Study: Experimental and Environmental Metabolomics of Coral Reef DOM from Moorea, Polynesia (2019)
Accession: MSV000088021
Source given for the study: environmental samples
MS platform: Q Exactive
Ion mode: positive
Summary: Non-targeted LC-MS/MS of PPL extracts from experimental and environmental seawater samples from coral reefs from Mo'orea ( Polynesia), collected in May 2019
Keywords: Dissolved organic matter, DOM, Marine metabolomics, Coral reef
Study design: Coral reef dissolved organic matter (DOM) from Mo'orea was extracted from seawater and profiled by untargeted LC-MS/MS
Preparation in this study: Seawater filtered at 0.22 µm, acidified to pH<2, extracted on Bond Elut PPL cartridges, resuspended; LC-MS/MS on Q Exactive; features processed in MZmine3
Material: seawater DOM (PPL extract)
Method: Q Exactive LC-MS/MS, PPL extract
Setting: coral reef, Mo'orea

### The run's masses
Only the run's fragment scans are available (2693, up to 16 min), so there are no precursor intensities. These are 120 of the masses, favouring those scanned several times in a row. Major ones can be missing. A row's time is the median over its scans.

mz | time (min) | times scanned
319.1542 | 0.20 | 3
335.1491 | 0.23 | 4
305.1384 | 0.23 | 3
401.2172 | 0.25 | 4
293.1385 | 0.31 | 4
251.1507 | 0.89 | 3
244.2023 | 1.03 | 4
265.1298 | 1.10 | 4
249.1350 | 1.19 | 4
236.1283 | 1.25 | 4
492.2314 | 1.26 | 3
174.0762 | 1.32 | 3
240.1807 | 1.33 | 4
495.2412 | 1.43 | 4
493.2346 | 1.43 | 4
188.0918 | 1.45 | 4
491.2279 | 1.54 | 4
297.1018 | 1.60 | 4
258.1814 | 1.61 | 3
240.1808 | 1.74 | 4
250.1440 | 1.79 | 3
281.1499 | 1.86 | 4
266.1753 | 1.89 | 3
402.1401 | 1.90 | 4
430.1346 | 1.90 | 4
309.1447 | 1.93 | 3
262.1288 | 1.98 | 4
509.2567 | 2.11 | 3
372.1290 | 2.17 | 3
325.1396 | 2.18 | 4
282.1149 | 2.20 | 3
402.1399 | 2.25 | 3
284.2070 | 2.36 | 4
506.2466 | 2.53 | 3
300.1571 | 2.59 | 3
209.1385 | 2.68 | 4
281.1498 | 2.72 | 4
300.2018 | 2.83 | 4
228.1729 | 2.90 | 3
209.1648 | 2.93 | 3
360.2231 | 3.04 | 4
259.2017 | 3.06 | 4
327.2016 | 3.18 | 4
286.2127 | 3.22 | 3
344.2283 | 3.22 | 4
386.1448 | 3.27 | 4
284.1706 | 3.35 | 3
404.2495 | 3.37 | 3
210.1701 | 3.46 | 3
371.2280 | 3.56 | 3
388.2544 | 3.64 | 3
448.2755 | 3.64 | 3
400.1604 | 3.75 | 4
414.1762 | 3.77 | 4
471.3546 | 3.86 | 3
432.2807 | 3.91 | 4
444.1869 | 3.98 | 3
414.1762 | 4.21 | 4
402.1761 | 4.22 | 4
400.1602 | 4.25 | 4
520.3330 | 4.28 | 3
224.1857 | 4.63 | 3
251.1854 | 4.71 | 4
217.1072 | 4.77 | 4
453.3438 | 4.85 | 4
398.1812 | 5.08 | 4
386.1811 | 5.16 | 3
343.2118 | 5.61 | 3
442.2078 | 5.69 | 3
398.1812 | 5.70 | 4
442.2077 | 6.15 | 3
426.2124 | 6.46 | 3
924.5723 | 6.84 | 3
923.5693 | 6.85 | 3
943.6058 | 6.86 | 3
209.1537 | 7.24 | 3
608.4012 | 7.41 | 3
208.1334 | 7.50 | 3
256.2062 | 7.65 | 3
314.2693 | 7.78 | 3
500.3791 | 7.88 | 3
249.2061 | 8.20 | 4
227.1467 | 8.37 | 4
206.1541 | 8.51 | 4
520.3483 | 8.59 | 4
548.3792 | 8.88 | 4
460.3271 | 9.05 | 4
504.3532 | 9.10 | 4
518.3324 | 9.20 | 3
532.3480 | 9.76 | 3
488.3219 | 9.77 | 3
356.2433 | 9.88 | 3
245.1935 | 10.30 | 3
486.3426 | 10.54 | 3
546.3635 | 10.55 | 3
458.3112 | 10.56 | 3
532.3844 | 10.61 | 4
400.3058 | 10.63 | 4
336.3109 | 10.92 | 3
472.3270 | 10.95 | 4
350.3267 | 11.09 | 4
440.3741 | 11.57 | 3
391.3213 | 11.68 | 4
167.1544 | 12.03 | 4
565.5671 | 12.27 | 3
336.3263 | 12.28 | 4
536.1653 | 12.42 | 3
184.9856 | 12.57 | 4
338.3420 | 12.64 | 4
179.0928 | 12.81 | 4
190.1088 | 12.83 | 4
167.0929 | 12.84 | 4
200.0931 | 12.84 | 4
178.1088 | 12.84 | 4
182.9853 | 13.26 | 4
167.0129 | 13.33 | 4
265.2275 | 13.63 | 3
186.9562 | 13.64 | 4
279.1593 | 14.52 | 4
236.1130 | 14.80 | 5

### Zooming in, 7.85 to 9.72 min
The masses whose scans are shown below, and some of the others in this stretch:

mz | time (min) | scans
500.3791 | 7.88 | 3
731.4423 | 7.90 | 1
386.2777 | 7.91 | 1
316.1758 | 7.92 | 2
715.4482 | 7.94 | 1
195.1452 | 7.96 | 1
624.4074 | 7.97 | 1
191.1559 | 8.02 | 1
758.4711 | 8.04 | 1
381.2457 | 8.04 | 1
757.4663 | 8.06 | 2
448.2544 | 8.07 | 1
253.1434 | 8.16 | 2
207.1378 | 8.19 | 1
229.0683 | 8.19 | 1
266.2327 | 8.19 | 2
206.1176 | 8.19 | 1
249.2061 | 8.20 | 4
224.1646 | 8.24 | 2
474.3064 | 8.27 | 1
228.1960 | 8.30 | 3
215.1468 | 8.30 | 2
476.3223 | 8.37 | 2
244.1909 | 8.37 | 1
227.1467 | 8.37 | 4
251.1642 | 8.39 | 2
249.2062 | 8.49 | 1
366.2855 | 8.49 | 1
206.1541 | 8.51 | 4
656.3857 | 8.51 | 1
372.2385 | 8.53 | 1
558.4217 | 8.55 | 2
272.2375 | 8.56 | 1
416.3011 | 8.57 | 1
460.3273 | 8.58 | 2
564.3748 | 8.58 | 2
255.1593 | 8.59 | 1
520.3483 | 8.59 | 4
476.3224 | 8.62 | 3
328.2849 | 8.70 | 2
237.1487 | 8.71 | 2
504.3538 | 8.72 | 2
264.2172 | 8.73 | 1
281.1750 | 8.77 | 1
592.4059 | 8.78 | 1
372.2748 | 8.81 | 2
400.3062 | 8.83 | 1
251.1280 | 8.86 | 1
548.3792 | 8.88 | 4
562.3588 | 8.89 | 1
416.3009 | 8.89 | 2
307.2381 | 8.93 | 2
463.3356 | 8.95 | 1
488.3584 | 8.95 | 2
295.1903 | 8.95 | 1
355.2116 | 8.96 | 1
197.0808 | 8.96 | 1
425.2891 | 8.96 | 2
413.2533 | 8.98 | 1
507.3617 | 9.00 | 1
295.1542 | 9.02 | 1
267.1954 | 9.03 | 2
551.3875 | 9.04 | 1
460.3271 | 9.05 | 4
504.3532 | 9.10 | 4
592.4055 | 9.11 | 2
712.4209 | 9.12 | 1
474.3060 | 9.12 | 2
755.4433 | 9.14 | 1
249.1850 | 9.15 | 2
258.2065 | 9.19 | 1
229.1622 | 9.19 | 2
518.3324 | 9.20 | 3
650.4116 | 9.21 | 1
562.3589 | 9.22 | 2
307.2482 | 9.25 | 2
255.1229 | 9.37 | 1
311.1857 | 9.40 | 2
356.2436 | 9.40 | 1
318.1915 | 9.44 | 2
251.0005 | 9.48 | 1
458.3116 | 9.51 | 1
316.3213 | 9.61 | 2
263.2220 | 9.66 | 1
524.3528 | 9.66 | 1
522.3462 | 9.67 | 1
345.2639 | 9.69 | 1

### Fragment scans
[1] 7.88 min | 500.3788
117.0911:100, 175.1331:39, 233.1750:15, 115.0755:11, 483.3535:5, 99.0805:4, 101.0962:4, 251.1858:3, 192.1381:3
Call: [M+NH4]+ of C24H50O9, probably PPG (8), CC(O)COC(C)COC(C)COC(C)COC(C)COC(C)COC(C)COC(C)CO. Class: Organooxygen compounds.
Peak assignments: m/z 483.3535 C24H51O9+ loss of NH3 | m/z 233.1750 C12H25O4+ | m/z 175.1331 C9H19O3+ | m/z 117.0911 C6H13O2+ | m/z 115.0755 C6H11O2+
Structure candidates for C24H50O9 [M+NH4]+, most likely first: PPG (8), CC(O)COC(C)COC(C)COC(C)COC(C)COC(C)COC(C)COC(C)CO (0.77) | OCCCOCCCOCCCOCCCOCCCOCCCOCCCOCCCO (0.05) | CC(O)COC(C)COC(C)COC(C)COCC(C)OCC(C)OCC(C)OCC(C)O (0.04) | none of these (0.14)

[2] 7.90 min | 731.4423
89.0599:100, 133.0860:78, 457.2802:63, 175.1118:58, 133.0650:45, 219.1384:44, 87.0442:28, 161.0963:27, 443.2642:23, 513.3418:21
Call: Best ion formula, uncertain: C34H67O16+.
Peak assignments: m/z 219.1384 C14H19O2+ | m/z 175.1118 C12H15O+ | m/z 161.0963 C11H13O+ | m/z 133.0860 C6H13O3+ | m/z 133.0650 C9H9O+ | m/z 89.0599 C4H9O2+ | m/z 87.0442 C4H7O2+

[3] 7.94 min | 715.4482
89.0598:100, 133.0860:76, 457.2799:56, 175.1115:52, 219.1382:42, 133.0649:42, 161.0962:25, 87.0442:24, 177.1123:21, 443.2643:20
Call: Small ions: 133.0860 C6H13O3+, 89.0598 C4H9O2+, 87.0442 C4H7O2+.

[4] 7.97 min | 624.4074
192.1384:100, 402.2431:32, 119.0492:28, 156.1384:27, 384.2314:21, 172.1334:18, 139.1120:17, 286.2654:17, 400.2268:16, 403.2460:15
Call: Small ions: 172.1334 C9H18NO2+, 156.1384 C9H18NO+, 139.1120 C9H15O+.

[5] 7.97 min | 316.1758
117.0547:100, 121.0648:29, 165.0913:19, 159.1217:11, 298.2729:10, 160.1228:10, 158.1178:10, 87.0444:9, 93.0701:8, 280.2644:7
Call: C15H26NO6+; most likely C15H22O6 as [M+NH4]+. No structure assigned.
Peak assignments: m/z 165.0913 C10H13O2+ | m/z 158.1178 C8H16NO2+ | m/z 121.0648 C8H9O+ | m/z 117.0547 C5H9O3+ | m/z 93.0701 C7H9+ | m/z 87.0444 C4H7O2+
Structure candidates for C15H22O6 [M+NH4]+, most likely first: methyl 2-[2-[2-(2-phenoxyethoxy)ethoxy]ethoxy]acetate, COC(=O)COCCOCCOCCOc1ccccc1 (0.43) | none of these (0.57)

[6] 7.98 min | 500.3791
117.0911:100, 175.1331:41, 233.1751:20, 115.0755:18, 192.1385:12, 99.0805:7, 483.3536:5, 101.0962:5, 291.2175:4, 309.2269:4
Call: [M+NH4]+ of C24H50O9, probably PPG (8), CC(O)COC(C)COC(C)COC(C)COC(C)COC(C)COC(C)COC(C)CO. Class: Organooxygen compounds.
Peak assignments: m/z 483.3536 C24H51O9+ loss of NH3 | m/z 233.1751 C12H25O4+ | m/z 192.1385 C12H18NO+ | m/z 175.1331 C9H19O3+ | m/z 117.0911 C6H13O2+ | m/z 115.0755 C6H11O2+ | m/z 101.0962 C6H13O+ | m/z 99.0805 C6H11O+
Structure candidates for C24H50O9 [M+NH4]+, most likely first: PPG (8), CC(O)COC(C)COC(C)COC(C)COC(C)COC(C)COC(C)COC(C)CO (0.75) | OCCCOCCCOCCCOCCCOCCCOCCCOCCCOCCCO (0.05) | CC(O)COC(C)COC(C)COC(C)COCC(C)OCC(C)OCC(C)OCC(C)O (0.04) | none of these (0.16)

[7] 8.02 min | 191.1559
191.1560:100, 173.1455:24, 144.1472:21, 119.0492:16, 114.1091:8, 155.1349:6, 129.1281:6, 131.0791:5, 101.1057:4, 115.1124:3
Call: Precursor loses H2O to 173.1455, 2 H2O to 155.1349.

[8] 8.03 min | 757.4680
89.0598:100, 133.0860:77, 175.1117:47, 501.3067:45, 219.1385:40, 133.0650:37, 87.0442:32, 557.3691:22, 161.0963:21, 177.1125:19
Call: Small ions: 133.0860 C6H13O3+, 89.0598 C4H9O2+, 87.0442 C4H7O2+.

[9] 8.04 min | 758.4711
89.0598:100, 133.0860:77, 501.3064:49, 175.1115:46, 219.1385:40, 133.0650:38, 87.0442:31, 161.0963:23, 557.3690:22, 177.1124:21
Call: Small ions: 133.0860 C6H13O3+, 89.0598 C4H9O2+, 87.0442 C4H7O2+. Formula candidates: C39H68NO13+ 0.14.

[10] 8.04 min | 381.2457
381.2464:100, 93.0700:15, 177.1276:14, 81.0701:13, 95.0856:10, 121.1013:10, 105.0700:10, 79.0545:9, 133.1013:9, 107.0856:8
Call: Formula candidates: C22H37O3S+ 0.50. Assuming C22H37O3S+: assigned product ions: 177.1276 C12H17O+, 133.1013 C10H13+, 121.1013 C9H13+, 107.0856 C8H11+, 105.0700 C8H9+, 95.0856 C7H11+, 93.0700 C7H9+, 81.0701 C6H9+, 79.0545 C6H7+.

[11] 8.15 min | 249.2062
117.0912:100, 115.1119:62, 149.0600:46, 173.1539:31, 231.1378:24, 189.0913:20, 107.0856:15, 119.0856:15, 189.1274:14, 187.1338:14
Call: C13H29O4+; most likely C13H28O4 as [M+H]+. No structure assigned. Class: Organooxygen compounds.
Peak assignments: m/z 187.1338 C10H19O3+ | m/z 173.1539 C10H21O2+ loss of C3H8O2 | m/z 119.0856 C9H11+ | m/z 117.0912 C6H13O2+ | m/z 115.1119 C7H15O+ | m/z 107.0856 C8H11+

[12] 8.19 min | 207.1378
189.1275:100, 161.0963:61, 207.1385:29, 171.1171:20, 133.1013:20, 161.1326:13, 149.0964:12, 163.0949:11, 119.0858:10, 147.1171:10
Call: C13H19O2+; most likely C13H18O2 as [M+H]+. No structure assigned.
Peak assignments: m/z 207.1385 precursor | m/z 189.1275 C13H17O+ loss of H2O | m/z 171.1171 C13H15+ loss of 2 H2O | m/z 161.1326 C12H17+ loss of CH2O2 | m/z 161.0963 C11H13O+ loss of C2H6O | m/z 149.0964 C10H13O+ loss of C3H6O | m/z 147.1171 C11H15+ loss of C2H4O2 | m/z 133.1013 C10H13+ loss of C3H6O2 | m/z 119.0858 C9H11+ loss of C4H8O2

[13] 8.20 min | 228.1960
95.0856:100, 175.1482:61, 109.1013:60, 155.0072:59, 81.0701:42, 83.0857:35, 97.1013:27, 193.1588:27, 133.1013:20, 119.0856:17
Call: Ion formula C13H26NO2+; adduct and structure open. Class: Fatty Acyls.
Peak assignments: m/z 193.1588 C13H21O+ loss of H2O + NH3 | m/z 175.1482 C13H19+ loss of 2 H2O + NH3 | m/z 133.1013 C10H13+ | m/z 119.0856 C9H11+ | m/z 109.1013 C8H13+ | m/z 97.1013 C7H13+ | m/z 95.0856 C7H11+ | m/z 83.0857 C6H11+ | m/z 81.0701 C6H9+

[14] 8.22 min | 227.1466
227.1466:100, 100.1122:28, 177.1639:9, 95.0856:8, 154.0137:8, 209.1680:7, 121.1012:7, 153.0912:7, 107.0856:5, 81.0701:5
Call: Ion formula C13H23OS+; adduct and structure open. This scan alone may not settle the call.

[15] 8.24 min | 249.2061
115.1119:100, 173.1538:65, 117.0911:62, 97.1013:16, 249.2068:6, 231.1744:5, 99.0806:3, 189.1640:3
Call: C13H29O4+; most likely C13H28O4 as [M+H]+. No structure assigned.
Peak assignments: m/z 249.2068 precursor | m/z 173.1538 C10H21O2+ loss of C3H8O2 | m/z 117.0911 C6H13O2+ | m/z 115.1119 C7H15O+ | m/z 97.1013 C7H13+

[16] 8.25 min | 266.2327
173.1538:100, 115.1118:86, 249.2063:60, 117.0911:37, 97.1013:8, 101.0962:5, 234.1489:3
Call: Comes out with scan 11, and together they fit one molecule, C13H28O4, as [M+H]+ there and [M+NH4]+ here. [M+NH4]+ of C13H28O4, probably Tri(propylene glycol) butyl ether, CCCCOCC(C)OCC(C)OCC(C)O. Class: Organooxygen compounds.
Peak assignments: m/z 249.2063 C13H29O4+ loss of NH3 | m/z 173.1538 C10H21O2+ from *C(C)COC(C)COCCCC | m/z 117.0911 C6H13O2+ from *CC(C)OCC(C)O | m/z 115.1118 C7H15O+ from *C(C)COCCCC | m/z 101.0962 C6H13O+ | m/z 97.1013 C7H13+
Structure candidates for C13H28O4 [M+NH4]+, most likely first: Tri(propylene glycol) butyl ether, CCCCOCC(C)OCC(C)OCC(C)O (0.71) | 3-[3-(3-butoxypropoxy)propoxy]propan-1-ol, CCCCOCCCOCCCOCCCO (0.08) | none of these (0.21)

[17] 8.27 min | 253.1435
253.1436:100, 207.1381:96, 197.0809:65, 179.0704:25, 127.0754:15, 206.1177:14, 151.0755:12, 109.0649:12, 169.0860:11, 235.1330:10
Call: C14H21O4+; most likely C14H20O4 as [M+H]+. No structure assigned.
Peak assignments: m/z 253.1436 precursor | m/z 235.1330 C14H19O3+ loss of H2O | m/z 207.1381 C13H19O2+ loss of CH2O2 | m/z 197.0809 C10H13O4+ loss of C4H8 | m/z 179.0704 C10H11O3+ loss of C4H10O | m/z 169.0860 C9H13O3+ loss of C5H8O | m/z 151.0755 C9H11O2+ | m/z 127.0754 C7H11O2+ | m/z 109.0649 C7H9O+

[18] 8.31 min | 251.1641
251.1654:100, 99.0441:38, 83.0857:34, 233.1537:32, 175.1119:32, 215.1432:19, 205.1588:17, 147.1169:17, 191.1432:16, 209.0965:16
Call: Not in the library, but it fragments like parthenolide (C=C1C(=O)OC2C1CCC(C)=CCCC1(C)OC21) offset by +2.0157 = +H2. Formula C15H22O3, [M+H]+. The link is tentative.
Peak assignments: m/z 251.1654 precursor | m/z 233.1537 C15H21O2+ loss of H2O | m/z 215.1432 C15H19O+ loss of 2 H2O | m/z 205.1588 C14H21O+ loss of CH2O2 | m/z 191.1432 C13H19O+ loss of C2H4O2 | m/z 175.1119 C12H15O+ loss of C3H8O2 | m/z 147.1169 C11H15+ | m/z 83.0857 C6H11+

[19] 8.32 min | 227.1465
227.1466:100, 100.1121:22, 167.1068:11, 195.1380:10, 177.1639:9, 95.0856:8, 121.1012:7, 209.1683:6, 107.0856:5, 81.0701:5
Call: Ion formula C13H23OS+; adduct and structure open. This scan alone may not settle the call.

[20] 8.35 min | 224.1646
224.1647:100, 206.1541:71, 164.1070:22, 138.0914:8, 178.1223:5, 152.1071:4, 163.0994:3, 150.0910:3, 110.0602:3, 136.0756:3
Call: Ion formula C13H22NO2+; adduct and structure open.
Peak assignments: m/z 224.1647 precursor | m/z 206.1541 C13H20NO+ loss of H2O | m/z 178.1223 C11H16NO+ loss of C2H6O | m/z 164.1070 C10H14NO+ loss of C3H8O | m/z 152.1071 C9H14NO+ loss of C4H8O | m/z 138.0914 C8H12NO+ loss of C5H10O

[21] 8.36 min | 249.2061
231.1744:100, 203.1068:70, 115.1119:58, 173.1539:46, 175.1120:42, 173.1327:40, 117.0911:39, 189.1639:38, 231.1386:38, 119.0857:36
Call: Elutes with scan 16, and the two masses fit one molecule, C13H28O4, as [M+NH4]+ there and [M+H]+ here. So this ion is probably C13H29O4+.

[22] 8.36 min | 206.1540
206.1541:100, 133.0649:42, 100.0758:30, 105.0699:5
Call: C13H20NO+; most likely C13H19NO as [M+H]+. No structure assigned. Class: Benzene and substituted derivatives.
Peak assignments: m/z 206.1541 precursor | m/z 133.0649 C9H9O+ loss of C4H11N | m/z 105.0699 C8H9+ | m/z 100.0758 C5H10NO+

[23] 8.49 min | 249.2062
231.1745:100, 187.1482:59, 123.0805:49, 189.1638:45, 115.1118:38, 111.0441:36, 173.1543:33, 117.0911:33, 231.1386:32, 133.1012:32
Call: Best ion formula, uncertain: C13H29O4+. This scan alone may not settle the call.

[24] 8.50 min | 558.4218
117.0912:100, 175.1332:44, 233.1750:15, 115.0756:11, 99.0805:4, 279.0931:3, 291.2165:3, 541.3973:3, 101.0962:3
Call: [M+NH4]+ of C27H56O10; best candidate, uncertain: PPG (9), CC(O)COC(C)COC(C)COC(C)COC(C)COC(C)COC(C)COC(C)COC(C)CO. Class: Organooxygen compounds.
Peak assignments: m/z 233.1750 C12H25O4+ | m/z 175.1332 C9H19O3+ | m/z 117.0912 C6H13O2+ | m/z 115.0756 C6H11O2+ | m/z 99.0805 C6H11O+
Structure candidates for C27H56O10 [M+NH4]+, most likely first: PPG (9), CC(O)COC(C)COC(C)COC(C)COC(C)COC(C)COC(C)COC(C)COC(C)CO (0.67) | none of these (0.33)

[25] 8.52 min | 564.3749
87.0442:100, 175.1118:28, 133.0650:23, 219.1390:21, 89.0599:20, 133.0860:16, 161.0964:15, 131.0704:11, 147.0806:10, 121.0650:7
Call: C28H54NO10+; most likely C28H50O10 as [M+NH4]+. No structure assigned.
Peak assignments: m/z 219.1390 C14H19O2+ | m/z 175.1118 C12H15O+ | m/z 161.0964 C11H13O+ | m/z 147.0806 C10H11O+ | m/z 133.0860 C6H13O3+ | m/z 133.0650 C9H9O+ | m/z 131.0704 C6H11O3+ | m/z 121.0650 C8H9O+ | m/z 89.0599 C4H9O2+ | m/z 87.0442 C4H7O2+

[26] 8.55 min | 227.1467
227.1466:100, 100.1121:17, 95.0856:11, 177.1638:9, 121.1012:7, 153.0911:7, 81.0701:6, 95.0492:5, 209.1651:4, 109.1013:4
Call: C13H23OS+; most likely C13H22OS as [M+H]+. No structure assigned. This scan alone may not settle the call.
Peak assignments: m/z 227.1466 precursor | m/z 177.1638 C13H21+ loss of H2OS | m/z 121.1012 C9H13+ | m/z 109.1013 C8H13+ | m/z 95.0856 C7H11+ | m/z 95.0492 C6H7O+ | m/z 81.0701 C6H9+

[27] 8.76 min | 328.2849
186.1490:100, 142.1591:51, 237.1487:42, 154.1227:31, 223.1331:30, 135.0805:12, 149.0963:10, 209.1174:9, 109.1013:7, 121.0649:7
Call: Best ion formula, uncertain: C19H38NO3+.
Peak assignments: m/z 186.1490 C10H20NO2+ | m/z 154.1227 C9H16NO+ | m/z 149.0963 C10H13O+ | m/z 142.1591 C9H20N+ | m/z 135.0805 C9H11O+ | m/z 121.0649 C8H9O+ | m/z 109.1013 C8H13+

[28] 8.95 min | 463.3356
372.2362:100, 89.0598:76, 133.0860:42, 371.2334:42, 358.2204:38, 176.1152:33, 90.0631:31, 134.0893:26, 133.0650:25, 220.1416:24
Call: Small ions: 133.0860 C6H13O3+, 89.0598 C4H9O2+.

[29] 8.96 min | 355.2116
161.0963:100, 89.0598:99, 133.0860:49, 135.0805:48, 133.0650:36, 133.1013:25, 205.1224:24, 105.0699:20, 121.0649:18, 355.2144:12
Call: C19H31O6+; most likely C19H30O6 as [M+H]+. No structure assigned.
Peak assignments: m/z 355.2144 precursor | m/z 205.1224 C13H17O2+ | m/z 161.0963 C11H13O+ | m/z 135.0805 C9H11O+ | m/z 133.1013 C10H13+ | m/z 133.0860 C6H13O3+ | m/z 133.0650 C9H9O+ | m/z 121.0649 C8H9O+ | m/z 105.0699 C8H9+ | m/z 89.0598 C4H9O2+

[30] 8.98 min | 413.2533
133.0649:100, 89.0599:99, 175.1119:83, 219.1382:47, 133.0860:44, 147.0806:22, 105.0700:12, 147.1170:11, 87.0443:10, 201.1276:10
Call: Best ion formula, uncertain: C22H37O7+.
Peak assignments: m/z 219.1382 C14H19O2+ | m/z 201.1276 C14H17O+ | m/z 175.1119 C12H15O+ | m/z 147.1170 C11H15+ | m/z 147.0806 C10H11O+ | m/z 133.0860 C6H13O3+ | m/z 133.0649 C9H9O+ | m/z 105.0700 C8H9+ | m/z 89.0599 C4H9O2+ | m/z 87.0443 C4H7O2+

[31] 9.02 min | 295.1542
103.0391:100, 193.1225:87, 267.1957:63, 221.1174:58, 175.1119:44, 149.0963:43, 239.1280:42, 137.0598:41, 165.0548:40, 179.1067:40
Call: Best ion formula, uncertain: C16H23O5+.
Peak assignments: m/z 239.1280 C13H19O4+ loss of C3H4O | m/z 221.1174 C13H17O3+ loss of C3H6O2 | m/z 193.1225 C12H17O2+ | m/z 179.1067 C11H15O2+ | m/z 175.1119 C12H15O+ | m/z 165.0548 C9H9O3+ | m/z 149.0963 C10H13O+ | m/z 137.0598 C8H9O2+ | m/z 103.0391 C4H7O3+

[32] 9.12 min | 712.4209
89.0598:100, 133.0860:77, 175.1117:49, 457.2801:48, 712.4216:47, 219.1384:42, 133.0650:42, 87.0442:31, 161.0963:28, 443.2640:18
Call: Small ions: 133.0860 C6H13O3+, 89.0598 C4H9O2+, 87.0442 C4H7O2+.

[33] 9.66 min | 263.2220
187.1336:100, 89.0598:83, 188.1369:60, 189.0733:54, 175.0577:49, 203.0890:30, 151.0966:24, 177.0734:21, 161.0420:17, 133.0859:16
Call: C14H31O4+; most likely C14H30O4 as [M+H]+. No structure assigned.

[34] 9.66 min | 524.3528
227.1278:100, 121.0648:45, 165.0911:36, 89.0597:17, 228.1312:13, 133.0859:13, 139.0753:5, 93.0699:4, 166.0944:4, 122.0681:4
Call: Small ions: 133.0859 C6H13O3+, 121.0648 C8H9O+, 89.0597 C4H9O2+.

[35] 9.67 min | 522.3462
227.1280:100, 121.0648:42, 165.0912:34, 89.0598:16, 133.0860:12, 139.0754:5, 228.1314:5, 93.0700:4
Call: Small ions: 133.0860 C6H13O3+, 121.0648 C8H9O+, 89.0598 C4H9O2+.

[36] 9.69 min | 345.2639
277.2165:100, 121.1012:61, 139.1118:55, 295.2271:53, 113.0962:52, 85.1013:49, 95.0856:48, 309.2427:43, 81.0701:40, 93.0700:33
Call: A weak lead: FA 18:1;O3 methyl ester, C19H36O5, [M+H]+.
Peak assignments: m/z 309.2427 C19H33O3+ loss of 2 H2O | m/z 295.2271 C18H31O3+ | m/z 277.2165 C18H29O2+ | m/z 139.1118 C9H15O+ | m/z 121.1012 C9H13+ | m/z 113.0962 C7H13O+ | m/z 95.0856 C7H11+ | m/z 93.0700 C7H9+ | m/z 85.1013 C6H13+ | m/z 81.0701 C6H9+

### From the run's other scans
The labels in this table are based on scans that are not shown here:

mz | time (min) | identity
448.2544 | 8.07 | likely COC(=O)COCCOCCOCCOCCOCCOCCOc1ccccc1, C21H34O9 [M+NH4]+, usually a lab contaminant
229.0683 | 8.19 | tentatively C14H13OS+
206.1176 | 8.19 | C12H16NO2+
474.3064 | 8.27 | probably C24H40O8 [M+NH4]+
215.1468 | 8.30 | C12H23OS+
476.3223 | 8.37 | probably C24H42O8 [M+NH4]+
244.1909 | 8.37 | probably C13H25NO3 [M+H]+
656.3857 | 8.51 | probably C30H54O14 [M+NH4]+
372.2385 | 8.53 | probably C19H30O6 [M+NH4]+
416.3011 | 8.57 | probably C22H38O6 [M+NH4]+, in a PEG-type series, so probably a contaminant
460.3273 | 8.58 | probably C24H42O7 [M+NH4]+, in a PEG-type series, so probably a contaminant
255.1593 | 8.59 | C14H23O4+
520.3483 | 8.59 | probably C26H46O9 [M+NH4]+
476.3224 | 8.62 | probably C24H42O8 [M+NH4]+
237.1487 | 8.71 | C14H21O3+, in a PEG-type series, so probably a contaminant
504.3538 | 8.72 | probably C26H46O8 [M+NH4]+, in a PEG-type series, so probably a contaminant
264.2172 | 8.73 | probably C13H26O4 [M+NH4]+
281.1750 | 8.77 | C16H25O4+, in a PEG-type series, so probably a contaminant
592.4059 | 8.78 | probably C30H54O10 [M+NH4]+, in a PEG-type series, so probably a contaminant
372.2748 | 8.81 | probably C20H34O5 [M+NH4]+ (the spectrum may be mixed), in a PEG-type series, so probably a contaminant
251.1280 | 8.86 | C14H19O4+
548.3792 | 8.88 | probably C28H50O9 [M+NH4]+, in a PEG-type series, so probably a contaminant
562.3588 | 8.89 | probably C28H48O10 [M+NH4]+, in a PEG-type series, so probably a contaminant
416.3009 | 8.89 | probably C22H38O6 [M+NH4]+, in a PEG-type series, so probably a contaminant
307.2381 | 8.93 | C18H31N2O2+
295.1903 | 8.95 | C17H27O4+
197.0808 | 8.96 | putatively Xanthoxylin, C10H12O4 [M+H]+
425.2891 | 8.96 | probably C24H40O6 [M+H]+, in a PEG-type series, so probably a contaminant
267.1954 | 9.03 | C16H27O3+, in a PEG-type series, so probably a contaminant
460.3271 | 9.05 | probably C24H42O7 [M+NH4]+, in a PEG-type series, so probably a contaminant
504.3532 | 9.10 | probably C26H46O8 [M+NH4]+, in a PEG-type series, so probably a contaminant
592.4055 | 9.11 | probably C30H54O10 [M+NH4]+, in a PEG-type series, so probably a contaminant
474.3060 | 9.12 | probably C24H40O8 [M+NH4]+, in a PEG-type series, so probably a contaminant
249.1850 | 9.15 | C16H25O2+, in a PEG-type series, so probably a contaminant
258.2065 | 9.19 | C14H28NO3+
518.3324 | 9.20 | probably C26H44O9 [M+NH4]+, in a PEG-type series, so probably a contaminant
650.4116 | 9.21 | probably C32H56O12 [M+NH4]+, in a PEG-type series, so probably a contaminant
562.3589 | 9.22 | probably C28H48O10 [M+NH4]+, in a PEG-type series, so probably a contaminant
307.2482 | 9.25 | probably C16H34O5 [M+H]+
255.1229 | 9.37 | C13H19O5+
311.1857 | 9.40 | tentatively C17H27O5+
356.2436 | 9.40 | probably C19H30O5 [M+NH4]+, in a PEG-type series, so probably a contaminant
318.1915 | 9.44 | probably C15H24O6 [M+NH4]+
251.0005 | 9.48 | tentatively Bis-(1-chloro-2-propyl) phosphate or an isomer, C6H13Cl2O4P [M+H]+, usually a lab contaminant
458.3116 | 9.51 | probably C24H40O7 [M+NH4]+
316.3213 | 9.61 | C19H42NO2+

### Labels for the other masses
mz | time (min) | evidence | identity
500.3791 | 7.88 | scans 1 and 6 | likely PPG (8), C24H50O9 [M+NH4]+, usually a lab contaminant
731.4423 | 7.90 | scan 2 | tentatively C34H67O16+
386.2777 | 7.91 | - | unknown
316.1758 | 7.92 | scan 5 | probably C15H22O6 [M+NH4]+, in a PEG-type series, so probably a contaminant
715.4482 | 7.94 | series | probably an ethoxylated polymer, in a series with steps of C2H4O
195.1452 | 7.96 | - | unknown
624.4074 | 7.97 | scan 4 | unknown
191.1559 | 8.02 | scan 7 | unknown
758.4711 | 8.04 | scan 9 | unknown
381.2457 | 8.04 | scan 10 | unknown
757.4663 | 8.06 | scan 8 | unknown
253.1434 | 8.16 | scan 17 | probably C14H20O4 [M+H]+
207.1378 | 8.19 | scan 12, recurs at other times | probably C13H18O2 [M+H]+ (perhaps background, or a peak's tail)
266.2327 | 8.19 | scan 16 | likely Tri(propylene glycol) butyl ether, C13H28O4 [M+NH4]+, usually a lab contaminant
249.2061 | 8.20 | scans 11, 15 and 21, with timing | probably [M+H]+ of the molecule that gives 266.2327 (likely Tri(propylene glycol) butyl ether), usually a lab contaminant
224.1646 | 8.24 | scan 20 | C13H22NO2+
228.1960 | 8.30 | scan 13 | C13H26NO2+
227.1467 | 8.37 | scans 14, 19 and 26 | probably C13H22OS [M+H]+
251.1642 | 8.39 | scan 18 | probably C15H22O3 [M+H]+
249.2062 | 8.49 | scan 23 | tentatively C13H29O4+
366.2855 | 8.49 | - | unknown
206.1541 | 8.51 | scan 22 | probably C13H19NO [M+H]+
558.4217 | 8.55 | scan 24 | tentatively PPG (9), C27H56O10 [M+NH4]+, usually a lab contaminant
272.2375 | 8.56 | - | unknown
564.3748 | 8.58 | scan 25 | probably C28H50O10 [M+NH4]+
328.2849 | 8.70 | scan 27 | tentatively C19H38NO3+
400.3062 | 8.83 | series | probably an ethoxylated polymer, in a series with steps of C2H4O
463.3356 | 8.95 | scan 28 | unknown
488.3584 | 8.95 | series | probably an ethoxylated polymer, in a series with steps of C2H4O
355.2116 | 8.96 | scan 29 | probably C19H30O6 [M+H]+
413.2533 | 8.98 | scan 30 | tentatively C22H37O7+, in a PEG-type series, so probably a contaminant
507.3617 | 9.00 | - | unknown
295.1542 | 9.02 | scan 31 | tentatively C16H23O5+
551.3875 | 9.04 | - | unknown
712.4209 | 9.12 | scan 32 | unknown
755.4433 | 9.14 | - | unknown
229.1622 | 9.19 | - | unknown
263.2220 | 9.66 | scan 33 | probably C14H30O4 [M+H]+
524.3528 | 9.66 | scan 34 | unknown
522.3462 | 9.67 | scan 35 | unknown
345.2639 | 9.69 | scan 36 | tentatively FA 18:1;O3 methyl ester, C19H36O5 [M+H]+

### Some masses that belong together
- At 8.19 min, 2 masses probably come from one molecule, likely Tri(propylene glycol) butyl ether (C13H28O4), usually a lab contaminant: 266.2327 [M+NH4]+ and 249.2061 [M+H]+.